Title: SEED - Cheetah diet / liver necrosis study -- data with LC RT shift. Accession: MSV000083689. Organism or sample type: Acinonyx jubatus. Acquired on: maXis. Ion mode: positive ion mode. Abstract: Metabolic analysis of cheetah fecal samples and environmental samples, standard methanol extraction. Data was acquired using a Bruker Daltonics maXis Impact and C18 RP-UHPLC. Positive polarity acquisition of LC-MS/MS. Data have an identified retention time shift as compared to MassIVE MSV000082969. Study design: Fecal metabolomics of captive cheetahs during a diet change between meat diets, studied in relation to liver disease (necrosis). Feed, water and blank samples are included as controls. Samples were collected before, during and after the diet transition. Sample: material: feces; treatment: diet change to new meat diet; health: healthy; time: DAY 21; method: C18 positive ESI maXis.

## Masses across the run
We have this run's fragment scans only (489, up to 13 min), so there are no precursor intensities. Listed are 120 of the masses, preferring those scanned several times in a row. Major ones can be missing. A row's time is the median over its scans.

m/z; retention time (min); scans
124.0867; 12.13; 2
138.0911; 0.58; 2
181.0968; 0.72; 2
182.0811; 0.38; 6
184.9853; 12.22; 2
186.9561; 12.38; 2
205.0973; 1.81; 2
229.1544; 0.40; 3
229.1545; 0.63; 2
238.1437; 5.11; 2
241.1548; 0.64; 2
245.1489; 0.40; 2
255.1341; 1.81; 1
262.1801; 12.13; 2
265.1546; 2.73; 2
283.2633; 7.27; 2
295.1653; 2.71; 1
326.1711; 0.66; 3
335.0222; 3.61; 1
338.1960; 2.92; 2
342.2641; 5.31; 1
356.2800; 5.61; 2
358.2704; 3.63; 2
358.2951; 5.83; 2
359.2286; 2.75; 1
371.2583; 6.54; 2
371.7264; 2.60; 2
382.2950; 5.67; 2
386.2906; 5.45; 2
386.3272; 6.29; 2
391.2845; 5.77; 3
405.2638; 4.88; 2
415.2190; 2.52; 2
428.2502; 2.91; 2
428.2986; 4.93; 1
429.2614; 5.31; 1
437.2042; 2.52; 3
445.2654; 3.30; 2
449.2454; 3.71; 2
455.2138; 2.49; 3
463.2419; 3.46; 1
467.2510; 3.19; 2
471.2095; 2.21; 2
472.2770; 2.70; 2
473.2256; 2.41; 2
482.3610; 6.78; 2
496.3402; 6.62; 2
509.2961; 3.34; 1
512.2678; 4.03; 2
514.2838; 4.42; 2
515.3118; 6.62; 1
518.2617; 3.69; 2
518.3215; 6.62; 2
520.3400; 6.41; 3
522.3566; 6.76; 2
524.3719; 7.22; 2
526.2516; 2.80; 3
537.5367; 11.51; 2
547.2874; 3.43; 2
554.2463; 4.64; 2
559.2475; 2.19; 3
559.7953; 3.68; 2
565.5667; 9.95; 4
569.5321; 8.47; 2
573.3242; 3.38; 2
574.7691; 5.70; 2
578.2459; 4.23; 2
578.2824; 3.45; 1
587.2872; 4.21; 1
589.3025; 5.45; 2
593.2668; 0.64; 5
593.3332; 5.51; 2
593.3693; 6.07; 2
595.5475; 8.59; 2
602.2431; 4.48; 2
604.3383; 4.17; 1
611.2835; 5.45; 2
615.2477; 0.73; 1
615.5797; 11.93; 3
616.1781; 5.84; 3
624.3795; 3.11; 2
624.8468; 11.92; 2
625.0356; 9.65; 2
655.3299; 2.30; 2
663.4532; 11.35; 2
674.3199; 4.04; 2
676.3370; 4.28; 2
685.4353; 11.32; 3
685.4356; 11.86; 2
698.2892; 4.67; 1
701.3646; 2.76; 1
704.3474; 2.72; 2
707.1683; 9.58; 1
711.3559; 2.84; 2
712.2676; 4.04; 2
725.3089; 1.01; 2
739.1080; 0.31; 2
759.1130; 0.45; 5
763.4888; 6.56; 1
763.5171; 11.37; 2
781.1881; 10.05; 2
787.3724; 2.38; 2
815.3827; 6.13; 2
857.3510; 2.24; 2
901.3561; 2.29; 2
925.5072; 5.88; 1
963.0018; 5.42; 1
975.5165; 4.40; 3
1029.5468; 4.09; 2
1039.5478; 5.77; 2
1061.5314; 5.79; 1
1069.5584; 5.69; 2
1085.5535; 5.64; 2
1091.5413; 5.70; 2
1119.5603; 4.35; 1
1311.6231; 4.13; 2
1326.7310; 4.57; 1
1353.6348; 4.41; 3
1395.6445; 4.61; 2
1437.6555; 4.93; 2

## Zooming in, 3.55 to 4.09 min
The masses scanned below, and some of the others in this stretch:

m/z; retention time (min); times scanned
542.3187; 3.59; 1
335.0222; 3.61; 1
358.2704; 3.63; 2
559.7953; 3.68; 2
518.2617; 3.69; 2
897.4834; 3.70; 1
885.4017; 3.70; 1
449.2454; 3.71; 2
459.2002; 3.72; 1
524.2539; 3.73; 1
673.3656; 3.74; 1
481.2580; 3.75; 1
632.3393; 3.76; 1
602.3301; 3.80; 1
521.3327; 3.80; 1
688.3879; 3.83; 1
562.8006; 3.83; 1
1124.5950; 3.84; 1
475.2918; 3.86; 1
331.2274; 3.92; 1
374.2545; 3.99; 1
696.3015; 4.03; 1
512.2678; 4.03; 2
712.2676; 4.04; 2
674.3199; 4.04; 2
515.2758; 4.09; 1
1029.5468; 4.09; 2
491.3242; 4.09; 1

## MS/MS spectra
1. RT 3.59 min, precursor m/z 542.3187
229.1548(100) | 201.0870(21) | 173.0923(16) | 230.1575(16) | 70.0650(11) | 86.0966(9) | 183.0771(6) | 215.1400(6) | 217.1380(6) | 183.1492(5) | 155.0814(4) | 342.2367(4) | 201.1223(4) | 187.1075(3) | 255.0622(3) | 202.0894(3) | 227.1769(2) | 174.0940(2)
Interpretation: Ion C25H44N5O8+, likely [M+H]+ of C25H43N5O8; structure open.
Peak formulas, by exact mass:
- 70.0650: C4H8N+
- 86.0966: C5H12N+
- 155.0814: C7H11N2O2+
- 173.0923: C7H13N2O3+
- 183.0771: C8H11N2O3+
- 183.1492: C10H19N2O+
- 201.0870: C8H13N2O4+
- 229.1548: C11H21N2O3+

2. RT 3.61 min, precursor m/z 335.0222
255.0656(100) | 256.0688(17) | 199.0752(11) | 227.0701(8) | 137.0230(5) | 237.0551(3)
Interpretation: The ion is C15H11O7S+.
Peak formulas, by exact mass:
- 137.0230: C7H5O3+
- 199.0752: C13H11O2+
- 227.0701: C14H11O3+
- 255.0656: C15H11O4+

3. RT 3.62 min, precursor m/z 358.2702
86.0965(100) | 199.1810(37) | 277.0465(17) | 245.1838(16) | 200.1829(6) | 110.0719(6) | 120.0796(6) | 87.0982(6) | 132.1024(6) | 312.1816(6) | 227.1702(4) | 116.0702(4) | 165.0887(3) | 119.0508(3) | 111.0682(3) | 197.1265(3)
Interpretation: Ion C18H36N3O4+, likely [M+H]+ of C18H35N3O4; structure open.
Peak formulas, by exact mass:
- 86.0965: C5H12N+
- 110.0719: C5H8N3+
- 132.1024: C6H14NO2+
- 199.1810: C11H23N2O+
Chance of each structure for C18H35N3O4 [M+H]+:
- 15% Leu-leu-leu, CC(C)CC(N)C(=O)NC(CC(C)C)C(=O)NC(CC(C)C)C(=O)O
- 4% Ile-Ile-Ile, CCC(C)C(N)C(=O)NC(C(=O)NC(C(=O)O)C(C)CC)C(C)CC
- 81% none of these

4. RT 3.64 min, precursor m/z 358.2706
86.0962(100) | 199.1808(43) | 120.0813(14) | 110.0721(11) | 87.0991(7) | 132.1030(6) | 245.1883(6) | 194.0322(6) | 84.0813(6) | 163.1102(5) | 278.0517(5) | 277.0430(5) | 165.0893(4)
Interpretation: Ion C18H36N3O4+, likely [M+H]+ of C18H35N3O4; structure open.
Peak formulas, by exact mass:
- 84.0813: C5H10N+
- 86.0962: C5H12N+
- 120.0813: C8H10N+
- 199.1808: C11H23N2O+
Chance of each structure for C18H35N3O4 [M+H]+:
- 15% Leu-leu-leu, CC(C)CC(N)C(=O)NC(CC(C)C)C(=O)NC(CC(C)C)C(=O)O
- 4% Ile-Ile-Ile, CCC(C)C(N)C(=O)NC(C(=O)NC(C(=O)O)C(C)CC)C(C)CC
- 81% none of these

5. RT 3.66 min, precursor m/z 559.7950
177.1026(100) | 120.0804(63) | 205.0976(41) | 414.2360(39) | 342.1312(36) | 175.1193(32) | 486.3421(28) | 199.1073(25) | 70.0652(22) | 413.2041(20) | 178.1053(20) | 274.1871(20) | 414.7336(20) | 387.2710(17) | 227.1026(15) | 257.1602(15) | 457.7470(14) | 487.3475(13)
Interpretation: Small ions: 120.0804 C8H10N+, 70.0652 C4H8N+. Often a marker: 120.0804 (phenylalanine immonium), 70.0652 (proline immonium); isomers are possible.

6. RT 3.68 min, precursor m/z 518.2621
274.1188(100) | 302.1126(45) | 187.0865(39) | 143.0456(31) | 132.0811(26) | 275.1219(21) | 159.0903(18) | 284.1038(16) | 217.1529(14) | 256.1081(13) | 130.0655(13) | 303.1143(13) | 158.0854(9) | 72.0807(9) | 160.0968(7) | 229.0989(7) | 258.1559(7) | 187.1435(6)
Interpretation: Ion C25H36N5O7+, likely [M+H]+ of C25H35N5O7; structure open.
Peak formulas, by exact mass:
- 72.0807: C4H10N+
- 130.0655: C9H8N+
- 132.0811: C9H10N+
- 143.0456: C5H7N2O3+
- 160.0968: C7H14NO3+
- 187.0865: C11H11N2O+
- 187.1435: C9H19N2O2+
- 256.1081: C14H14N3O2+
- 258.1559: C10H20N5O3+
- 274.1188: C14H16N3O3+
- 284.1038: C17H16O4+•
- 302.1126: C15H16N3O4+
Chance of each structure for C25H35N5O7 [M+H]+:
- 16% CC(C)C(NC(=O)C(NC(=O)C(Cc1c[nH]c2ccccc12)NC(=O)C(N)CC(=O)O)C(C)C)C(=O)O (in silico)
- 84% none of these

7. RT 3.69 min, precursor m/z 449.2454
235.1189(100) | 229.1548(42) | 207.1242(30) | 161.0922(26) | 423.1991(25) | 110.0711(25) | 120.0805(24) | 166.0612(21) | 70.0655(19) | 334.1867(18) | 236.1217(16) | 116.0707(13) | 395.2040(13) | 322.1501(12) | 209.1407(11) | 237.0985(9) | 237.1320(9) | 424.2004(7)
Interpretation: Likely magnesium adduct ion: MgC17H37N4O8+.

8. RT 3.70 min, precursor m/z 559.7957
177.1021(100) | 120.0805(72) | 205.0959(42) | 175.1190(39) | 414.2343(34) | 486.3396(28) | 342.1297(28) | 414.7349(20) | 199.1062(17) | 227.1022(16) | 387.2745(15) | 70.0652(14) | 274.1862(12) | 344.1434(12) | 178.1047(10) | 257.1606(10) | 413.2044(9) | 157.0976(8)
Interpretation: Small ions: 120.0805 C8H10N+, 70.0652 C4H8N+. Often a marker: 120.0805 (phenylalanine immonium); isomers are possible.

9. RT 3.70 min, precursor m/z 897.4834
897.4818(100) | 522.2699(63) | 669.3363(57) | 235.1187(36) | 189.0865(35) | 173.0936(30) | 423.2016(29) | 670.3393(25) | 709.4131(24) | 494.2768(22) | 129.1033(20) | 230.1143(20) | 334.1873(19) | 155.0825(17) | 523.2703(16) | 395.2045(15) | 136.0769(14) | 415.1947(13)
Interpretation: Not annotated.

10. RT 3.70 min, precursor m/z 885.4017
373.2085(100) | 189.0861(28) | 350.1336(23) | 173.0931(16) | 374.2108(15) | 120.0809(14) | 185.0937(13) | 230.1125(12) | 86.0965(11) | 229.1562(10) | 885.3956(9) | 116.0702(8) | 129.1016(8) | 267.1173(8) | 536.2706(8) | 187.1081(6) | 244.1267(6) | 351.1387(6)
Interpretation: Small ions: 120.0809 C8H10N+, 116.0702 C5H10NO2+, 86.0965 C5H12N+.

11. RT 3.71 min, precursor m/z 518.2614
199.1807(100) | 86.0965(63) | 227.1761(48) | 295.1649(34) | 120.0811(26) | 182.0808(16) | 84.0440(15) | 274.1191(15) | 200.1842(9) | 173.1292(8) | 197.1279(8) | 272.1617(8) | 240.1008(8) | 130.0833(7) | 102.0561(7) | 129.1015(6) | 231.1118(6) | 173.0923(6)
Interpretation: Ion C25H36N5O7+, likely [M+H]+ of C25H35N5O7; structure open. Likely class: Polypeptides. A better scan would help confirm this.
Peak formulas, by exact mass:
- 84.0440: C4H6NO+
- 86.0965: C5H12N+
- 120.0811: C8H10N+
- 129.1015: C6H13N2O+
- 173.0923: C7H13N2O3+
- 173.1292: C8H17N2O2+
- 182.0808: C9H12NO3+
- 197.1279: C10H17N2O2+
- 199.1807: C11H23N2O+
- 227.1761: C12H23N2O2+
- 231.1118: C13H15N2O2+
- 240.1008: C15H14NO2+
- 274.1191: C14H16N3O3+
- 295.1649: C15H23N2O4+
Chance of each structure for C25H35N5O7 [M+H]+:
- 14% CC(C)C(NC(=O)C(NC(=O)C(Cc1c[nH]c2ccccc12)NC(=O)C(N)CC(=O)O)C(C)C)C(=O)O (in silico)
- 86% none of these

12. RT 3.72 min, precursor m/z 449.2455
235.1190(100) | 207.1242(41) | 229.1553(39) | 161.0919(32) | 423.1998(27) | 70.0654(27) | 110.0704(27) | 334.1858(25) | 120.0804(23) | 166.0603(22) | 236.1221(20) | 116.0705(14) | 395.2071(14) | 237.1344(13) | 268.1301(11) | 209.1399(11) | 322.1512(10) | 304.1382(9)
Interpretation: Likely magnesium adduct ion: MgC17H37N4O8+.

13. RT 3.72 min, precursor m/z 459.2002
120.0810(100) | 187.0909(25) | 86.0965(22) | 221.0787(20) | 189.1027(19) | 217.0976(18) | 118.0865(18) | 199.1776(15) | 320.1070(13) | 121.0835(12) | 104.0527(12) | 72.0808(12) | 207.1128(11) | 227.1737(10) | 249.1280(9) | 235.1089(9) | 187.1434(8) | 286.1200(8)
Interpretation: Small ions: 120.0810 C8H10N+, 118.0865 C5H12NO2+, 86.0965 C5H12N+, 72.0808 C4H10N+. Often a marker: 120.0810 (phenylalanine immonium), 86.0965 (leucine or isoleucine immonium); isomers are possible.

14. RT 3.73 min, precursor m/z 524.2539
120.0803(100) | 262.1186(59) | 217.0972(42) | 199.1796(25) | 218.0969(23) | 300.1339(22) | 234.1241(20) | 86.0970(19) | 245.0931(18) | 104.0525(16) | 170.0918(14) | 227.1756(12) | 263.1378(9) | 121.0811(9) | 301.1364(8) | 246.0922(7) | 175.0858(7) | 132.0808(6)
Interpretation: Ion C24H38N5O6S+, likely [M+H]+ of C24H37N5O6S; structure open.
Peak formulas, by exact mass:
- 86.0970: C5H12N+
- 104.0525: C4H10NS+
- 120.0803: C8H10N+
- 132.0808: C9H10N+
- 170.0918: C7H12N3O2+
- 175.0858: C10H11N2O+
- 199.1796: C11H23N2O+
- 217.0972: C12H13N2O2+
- 227.1756: C12H23N2O2+
- 234.1241: C12H16N3O2+
- 245.0931: C8H15N5O2S+•
- 262.1186: C13H16N3O3+
- 263.1378: C14H19N2O3+
Chance of each structure for C24H37N5O6S [M+H]+:
- 9% CCC(C)C(NC(=O)C(CCSC)NC(=O)C(CC(N)=O)NC(=O)C(N)Cc1ccccc1)C(=O)O (in silico)
- 5% CSCCC(NC(=O)C(CC(N)=O)NC(=O)C(N)Cc1ccccc1)C(=O)NC(CC(C)C)C(=O)O (in silico)
- 86% none of these

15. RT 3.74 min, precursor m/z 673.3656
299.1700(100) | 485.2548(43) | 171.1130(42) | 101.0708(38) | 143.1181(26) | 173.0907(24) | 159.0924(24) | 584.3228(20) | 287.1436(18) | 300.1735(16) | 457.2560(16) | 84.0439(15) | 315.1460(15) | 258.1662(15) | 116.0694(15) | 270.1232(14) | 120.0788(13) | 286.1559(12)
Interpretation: Ion C32H49N8O8+, likely [M+H]+ of C32H48N8O8; structure open.
Peak formulas, by exact mass:
- 84.0439: C4H6NO+
- 101.0708: C4H9N2O+
- 143.1181: C7H15N2O+
- 159.0924: C10H11N2+
- 171.1130: C8H15N2O2+
- 258.1662: C9H20N7O2+
- 270.1232: C15H16N3O2+
- 286.1559: C18H22O3+•
- 315.1460: C18H21NO4+•
- 457.2560: C23H33N6O4+
- 485.2548: C29H33N4O3+
- 584.3228: C32H40N8O3+•
Chance of each structure for C32H48N8O8 [M+H]+:
- 10% CC(C)CC(NC(=O)CN)C(=O)NC(CCC(N)=O)C(=O)NC(Cc1c[nH]c2ccccc12)C(=O)NC(C(=O)NC(C)C(=O)O)C(C)C (in silico)
- 90% none of these

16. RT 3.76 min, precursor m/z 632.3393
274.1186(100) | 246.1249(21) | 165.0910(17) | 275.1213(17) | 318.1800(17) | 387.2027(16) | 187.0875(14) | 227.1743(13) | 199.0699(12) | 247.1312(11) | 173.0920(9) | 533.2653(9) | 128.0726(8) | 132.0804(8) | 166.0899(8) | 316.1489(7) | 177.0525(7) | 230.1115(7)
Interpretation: Tentatively CCC(C)C(NC(=O)C(CC(C)C)NC(=O)C(Cc1c[nH]c2ccccc12)NC(=O)C(N)CO)C(=O)NC(CC(N)=O)C(=O)O or a related isomer (C30H45N7O8, [M+H]+). A better scan would help confirm this.
Peak formulas, by exact mass:
- 132.0804: C9H10N+
- 165.0910: C10H13O2+
- 173.0920: C7H13N2O3+
- 177.0525: C6H5N6O+
- 199.0699: C6H9N5O3+•
- 227.1743: C12H23N2O2+
- 246.1249: C15H18O3+•
- 247.1312: C13H17N3O2+•
- 274.1186: C14H16N3O3+
- 318.1800: C17H24N3O3+
- 387.2027: C20H27N4O4+
Chance of each structure for C30H45N7O8 [M+H]+:
- 9% CCC(C)C(NC(=O)C(CC(C)C)NC(=O)C(Cc1c[nH]c2ccccc12)NC(=O)C(N)CO)C(=O)NC(CC(N)=O)C(=O)O
- 3% CC(C)CC(NC(=O)C(CC(C)C)NC(=O)C(Cc1c[nH]c2ccccc12)NC(=O)C(N)CO)C(=O)NC(CC(N)=O)C(=O)O (in silico)
- 88% none of these

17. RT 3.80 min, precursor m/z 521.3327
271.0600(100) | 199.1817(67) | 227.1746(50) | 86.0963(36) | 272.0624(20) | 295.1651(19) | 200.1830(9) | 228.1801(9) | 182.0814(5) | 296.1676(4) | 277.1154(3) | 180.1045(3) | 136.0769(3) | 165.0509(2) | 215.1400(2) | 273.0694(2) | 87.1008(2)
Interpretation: Ion C27H45N4O6+, likely [M+H]+ of C27H44N4O6; structure open. A better scan would help confirm this.
Peak formulas, by exact mass:
- 86.0963: C5H12N+
- 182.0814: C9H12NO3+
- 227.1746: C12H23N2O2+
- 271.0600: C15H11O5+
- 295.1651: C15H23N2O4+

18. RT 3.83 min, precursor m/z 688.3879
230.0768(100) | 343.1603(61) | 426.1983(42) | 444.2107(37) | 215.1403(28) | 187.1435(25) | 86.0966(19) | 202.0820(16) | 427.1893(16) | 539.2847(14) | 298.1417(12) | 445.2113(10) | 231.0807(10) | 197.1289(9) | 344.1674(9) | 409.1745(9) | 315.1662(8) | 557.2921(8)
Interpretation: Ion C30H54N7O11+, likely [M+H]+ of C30H53N7O11; structure open.
Peak formulas, by exact mass:
- 86.0966: C5H12N+
- 187.1435: C9H19N2O2+
- 197.1289: C10H17N2O2+
- 202.0820: C7H12N3O4+
- 230.0768: C8H12N3O5+
- 315.1662: C13H23N4O5+
- 344.1674: C12H22N7O5+
- 426.1983: C18H28N5O7+
- 444.2107: C20H32N2O9+•
- 557.2921: C24H41N6O9+

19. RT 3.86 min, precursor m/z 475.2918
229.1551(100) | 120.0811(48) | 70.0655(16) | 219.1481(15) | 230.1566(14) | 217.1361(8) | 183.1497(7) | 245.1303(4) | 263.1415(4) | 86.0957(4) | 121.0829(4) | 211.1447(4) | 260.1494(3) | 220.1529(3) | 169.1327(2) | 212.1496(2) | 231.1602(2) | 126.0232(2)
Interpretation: Ion C25H39N4O5+, likely [M+H]+ of C25H38N4O5; structure open.
Peak formulas, by exact mass:
- 70.0655: C4H8N+
- 120.0811: C8H10N+
- 183.1497: C10H19N2O+
- 219.1481: C13H19N2O+
- 229.1551: C11H21N2O3+
Chance of each structure for C25H38N4O5 [M+H]+:
- 12% CCC(C)C(NC(=O)C1CCCN1C(=O)C(Cc1ccccc1)NC(=O)C(N)C(C)C)C(=O)O (in silico)
- 5% CC(C)CC(NC(=O)C1CCCN1C(=O)C(Cc1ccccc1)NC(=O)C(N)C(C)C)C(=O)O (in silico)
- 83% none of these

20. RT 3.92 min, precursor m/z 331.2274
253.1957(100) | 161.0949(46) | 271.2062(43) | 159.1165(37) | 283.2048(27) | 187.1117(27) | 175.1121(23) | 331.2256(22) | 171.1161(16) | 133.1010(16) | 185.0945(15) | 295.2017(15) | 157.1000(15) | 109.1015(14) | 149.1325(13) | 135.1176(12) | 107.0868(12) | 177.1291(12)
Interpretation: The ion is C21H31O3+.
Peak formulas, by exact mass:
- 109.1015: C8H13+
- 133.1010: C10H13+
- 135.1176: C10H15+
- 149.1325: C11H17+
- 157.1000: C12H13+
- 159.1165: C12H15+
- 161.0949: C11H13O+
- 171.1161: C13H15+
- 175.1121: C12H15O+
- 187.1117: C13H15O+
- 253.1957: C19H25+
- 271.2062: C19H27O+
- 283.2048: C20H27O+
- 331.2256: C21H31O3+ precursor
Chance of each structure for C21H30O3 [M+H]+:
- 10% CC(=O)OC1CCC2(C)C(CCC3C4=CCC(=O)C4(C)CCC32)C1
- 7% CC(=O)OC1CCC2(C)C(CCC3C4=CC(=O)CC4(C)CCC32)C1
- 5% CC(=O)OC1CCC2(C)C(CCC3C4CCC(=O)C(C)=C4CC32)C1
- 4% CC(=O)OC1CCC2(C)C3=CC(=O)C4(C)CCCC4C3CCC2C1
- 74% none of these

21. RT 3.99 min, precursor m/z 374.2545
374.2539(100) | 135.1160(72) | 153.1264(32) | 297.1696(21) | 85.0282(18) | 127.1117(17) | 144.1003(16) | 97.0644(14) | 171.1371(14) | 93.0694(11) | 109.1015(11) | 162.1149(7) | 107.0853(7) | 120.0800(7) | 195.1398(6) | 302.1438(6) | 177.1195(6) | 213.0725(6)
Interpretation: Ion formula probably C19H36NO6+.
Peak formulas, by exact mass:
- 85.0282: C4H5O2+
- 93.0694: C7H9+
- 97.0644: C6H9O+
- 107.0853: C8H11+
- 109.1015: C8H13+
- 120.0800: C8H10N+
- 127.1117: C8H15O+
- 135.1160: C10H15+
- 153.1264: C10H17O+
- 171.1371: C10H19O2+
- 297.1696: C16H25O5+
- 374.2539: C19H36NO6+ precursor

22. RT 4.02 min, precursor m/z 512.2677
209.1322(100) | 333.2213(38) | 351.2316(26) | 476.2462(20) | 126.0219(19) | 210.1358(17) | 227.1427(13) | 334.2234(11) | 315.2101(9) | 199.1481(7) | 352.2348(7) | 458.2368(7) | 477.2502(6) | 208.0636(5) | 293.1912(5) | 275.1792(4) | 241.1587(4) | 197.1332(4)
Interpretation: Level 3: related to the [M+H-H2O]+ ion of Taurocholic acid, CC(CCC(=O)NCCS(=O)(=O)O)C1CCC2C3C(O)CC4CC(O)CCC4(C)C3CC(O)C12C, with +O -H2 (+13.9793 Da). That gives C26H42NO7S+. The link is tentative.
Peak formulas, by exact mass:
- 126.0219: C2H8NO3S+
- 197.1332: C15H17+
- 199.1481: C15H19+
- 208.0636: C7H14NO4S+
- 209.1322: C16H17+
- 227.1427: C16H19O+
- 241.1587: C17H21O+
- 333.2213: C24H29O+
- 351.2316: C24H31O2+
- 476.2462: C26H38NO5S+

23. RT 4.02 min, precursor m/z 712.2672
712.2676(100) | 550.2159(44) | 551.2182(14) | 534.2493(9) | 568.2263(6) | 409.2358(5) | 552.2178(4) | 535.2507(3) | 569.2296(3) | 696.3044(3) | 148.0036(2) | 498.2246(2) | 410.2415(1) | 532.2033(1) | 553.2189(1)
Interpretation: Unassigned.

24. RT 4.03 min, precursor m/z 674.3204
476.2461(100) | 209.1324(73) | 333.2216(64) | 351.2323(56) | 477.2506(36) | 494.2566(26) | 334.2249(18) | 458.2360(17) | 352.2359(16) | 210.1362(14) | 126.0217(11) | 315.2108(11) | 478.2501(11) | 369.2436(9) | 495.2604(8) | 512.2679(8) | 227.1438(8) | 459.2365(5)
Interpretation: Ion formula probably C32H52NO12S+.
Peak formulas, by exact mass:
- 126.0217: C2H8NO3S+
- 209.1324: C16H17+
- 315.2108: C24H27+
- 333.2216: C24H29O+
- 351.2323: C24H31O2+
- 476.2461: C26H38NO5S+
- 494.2566: C26H40NO6S+
- 512.2679: C26H42NO7S+
Chance of each structure for C32H51NO12S [M+H]+:
- 8% CC(CCC(=O)NCCS(=O)(=O)O)C1CCC2C3C(O)CC4=CC(=O)CCC4(C)C3CC(OC3OC(CO)C(O)C(O)C3O)C12C (in silico)
- 4% CC(CCC(=O)NCCS(=O)(=O)O)C1CCC2C3C(OC4OC(CO)C(O)C(O)C4O)CC4=CC(=O)CCC4(C)C3CC(O)C12C (in silico)
- 88% none of these

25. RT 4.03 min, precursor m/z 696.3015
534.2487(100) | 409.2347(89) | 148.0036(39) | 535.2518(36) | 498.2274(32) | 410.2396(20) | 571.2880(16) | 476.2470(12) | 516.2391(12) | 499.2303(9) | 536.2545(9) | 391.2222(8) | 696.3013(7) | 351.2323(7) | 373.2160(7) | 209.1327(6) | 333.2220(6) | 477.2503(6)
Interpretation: Ion formula probably C32H51NNaO12S+.
Peak formulas, by exact mass:
- 409.2347: C24H34NaO4+
- 498.2274: C26H37NNaO5S+
- 516.2391: C26H39NNaO6S+
- 534.2487: C26H41NNaO7S+
- 571.2880: C30H44NaO9+
- 696.3013: C32H51NNaO12S+ precursor
Chance of each structure for C32H51NO12S [M+Na]+:
- 12% CC(CCC(=O)NCCS(=O)(=O)O)C1CCC2C3C(O)CC4=CC(=O)CCC4(C)C3CC(OC3OC(CO)C(O)C(O)C3O)C12C (in silico)
- 3% CC(CCC(=O)NCCS(=O)(=O)O)C1CCC2C3C(OC4OC(CO)C(O)C(O)C4O)CC4=CC(=O)CCC4(C)C3CC(O)C12C (in silico)
- 85% none of these

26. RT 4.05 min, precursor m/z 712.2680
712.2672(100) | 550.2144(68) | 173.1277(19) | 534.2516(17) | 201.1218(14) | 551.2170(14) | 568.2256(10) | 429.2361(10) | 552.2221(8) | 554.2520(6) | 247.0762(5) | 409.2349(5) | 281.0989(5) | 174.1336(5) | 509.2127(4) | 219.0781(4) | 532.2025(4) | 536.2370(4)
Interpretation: Losses from the precursor: C6H10O5 to 550.2144.

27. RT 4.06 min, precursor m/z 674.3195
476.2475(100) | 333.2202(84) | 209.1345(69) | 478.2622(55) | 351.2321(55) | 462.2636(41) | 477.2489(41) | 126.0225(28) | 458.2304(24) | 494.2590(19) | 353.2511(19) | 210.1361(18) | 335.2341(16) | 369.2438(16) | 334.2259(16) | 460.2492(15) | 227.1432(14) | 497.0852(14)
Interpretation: Ion formula probably C32H52NO12S+.
Peak formulas, by exact mass:
- 126.0225: C2H8NO3S+
- 227.1432: C16H19O+
- 333.2202: C24H29O+
- 351.2321: C24H31O2+
- 353.2511: C21H37O2S+
- 369.2438: C27H31N+•
- 460.2492: C29H34NO4+
- 462.2636: C29H36NO4+
- 478.2622: C26H40NO5S+
- 494.2590: C22H40NO11+
Chance of each structure for C32H51NO12S [M+H]+:
- 8% CC(CCC(=O)NCCS(=O)(=O)O)C1CCC2C3C(O)CC4=CC(=O)CCC4(C)C3CC(OC3OC(CO)C(O)C(O)C3O)C12C (in silico)
- 4% CC(CCC(=O)NCCS(=O)(=O)O)C1CCC2C3C(OC4OC(CO)C(O)C(O)C4O)CC4=CC(=O)CCC4(C)C3CC(O)C12C (in silico)
- 88% none of these

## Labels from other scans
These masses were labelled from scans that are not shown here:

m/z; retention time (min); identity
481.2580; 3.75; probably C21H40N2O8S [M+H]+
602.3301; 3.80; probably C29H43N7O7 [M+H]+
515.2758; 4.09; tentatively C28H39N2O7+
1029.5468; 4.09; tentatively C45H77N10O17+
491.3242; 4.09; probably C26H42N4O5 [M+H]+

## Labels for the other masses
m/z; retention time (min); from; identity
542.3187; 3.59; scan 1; probably C25H43N5O8 [M+H]+
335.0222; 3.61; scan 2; C15H11O7S+
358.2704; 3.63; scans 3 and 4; probably C18H35N3O4 [M+H]+
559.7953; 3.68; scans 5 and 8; unassigned
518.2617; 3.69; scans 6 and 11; probably C25H35N5O7 [M+H]+
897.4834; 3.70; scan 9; unassigned
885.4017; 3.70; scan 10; unassigned
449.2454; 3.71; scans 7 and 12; probably a magnesium adduct ion
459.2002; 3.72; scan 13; unassigned
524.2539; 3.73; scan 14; probably C24H37N5O6S [M+H]+
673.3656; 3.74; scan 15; probably C32H48N8O8 [M+H]+
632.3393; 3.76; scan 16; tentatively CCC(C)C(NC(=O)C(CC(C)C)NC(=O)C(Cc1c[nH]c2ccccc12)NC(=O)C(N)CO)C(=O)NC(CC(N)=O)C(=O)O or an isomer, C30H45N7O8 [M+H]+
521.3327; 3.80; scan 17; probably C27H44N4O6 [M+H]+
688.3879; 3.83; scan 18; probably C30H53N7O11 [M+H]+
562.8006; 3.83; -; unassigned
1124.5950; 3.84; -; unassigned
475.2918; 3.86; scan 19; probably C25H38N4O5 [M+H]+
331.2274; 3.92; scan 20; C21H31O3+
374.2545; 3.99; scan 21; tentatively C19H36NO6+
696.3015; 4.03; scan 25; tentatively C32H51NNaO12S+
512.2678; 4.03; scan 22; C26H42NO7S+
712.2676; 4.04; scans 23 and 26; unassigned
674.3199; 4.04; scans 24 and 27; tentatively C32H52NO12S+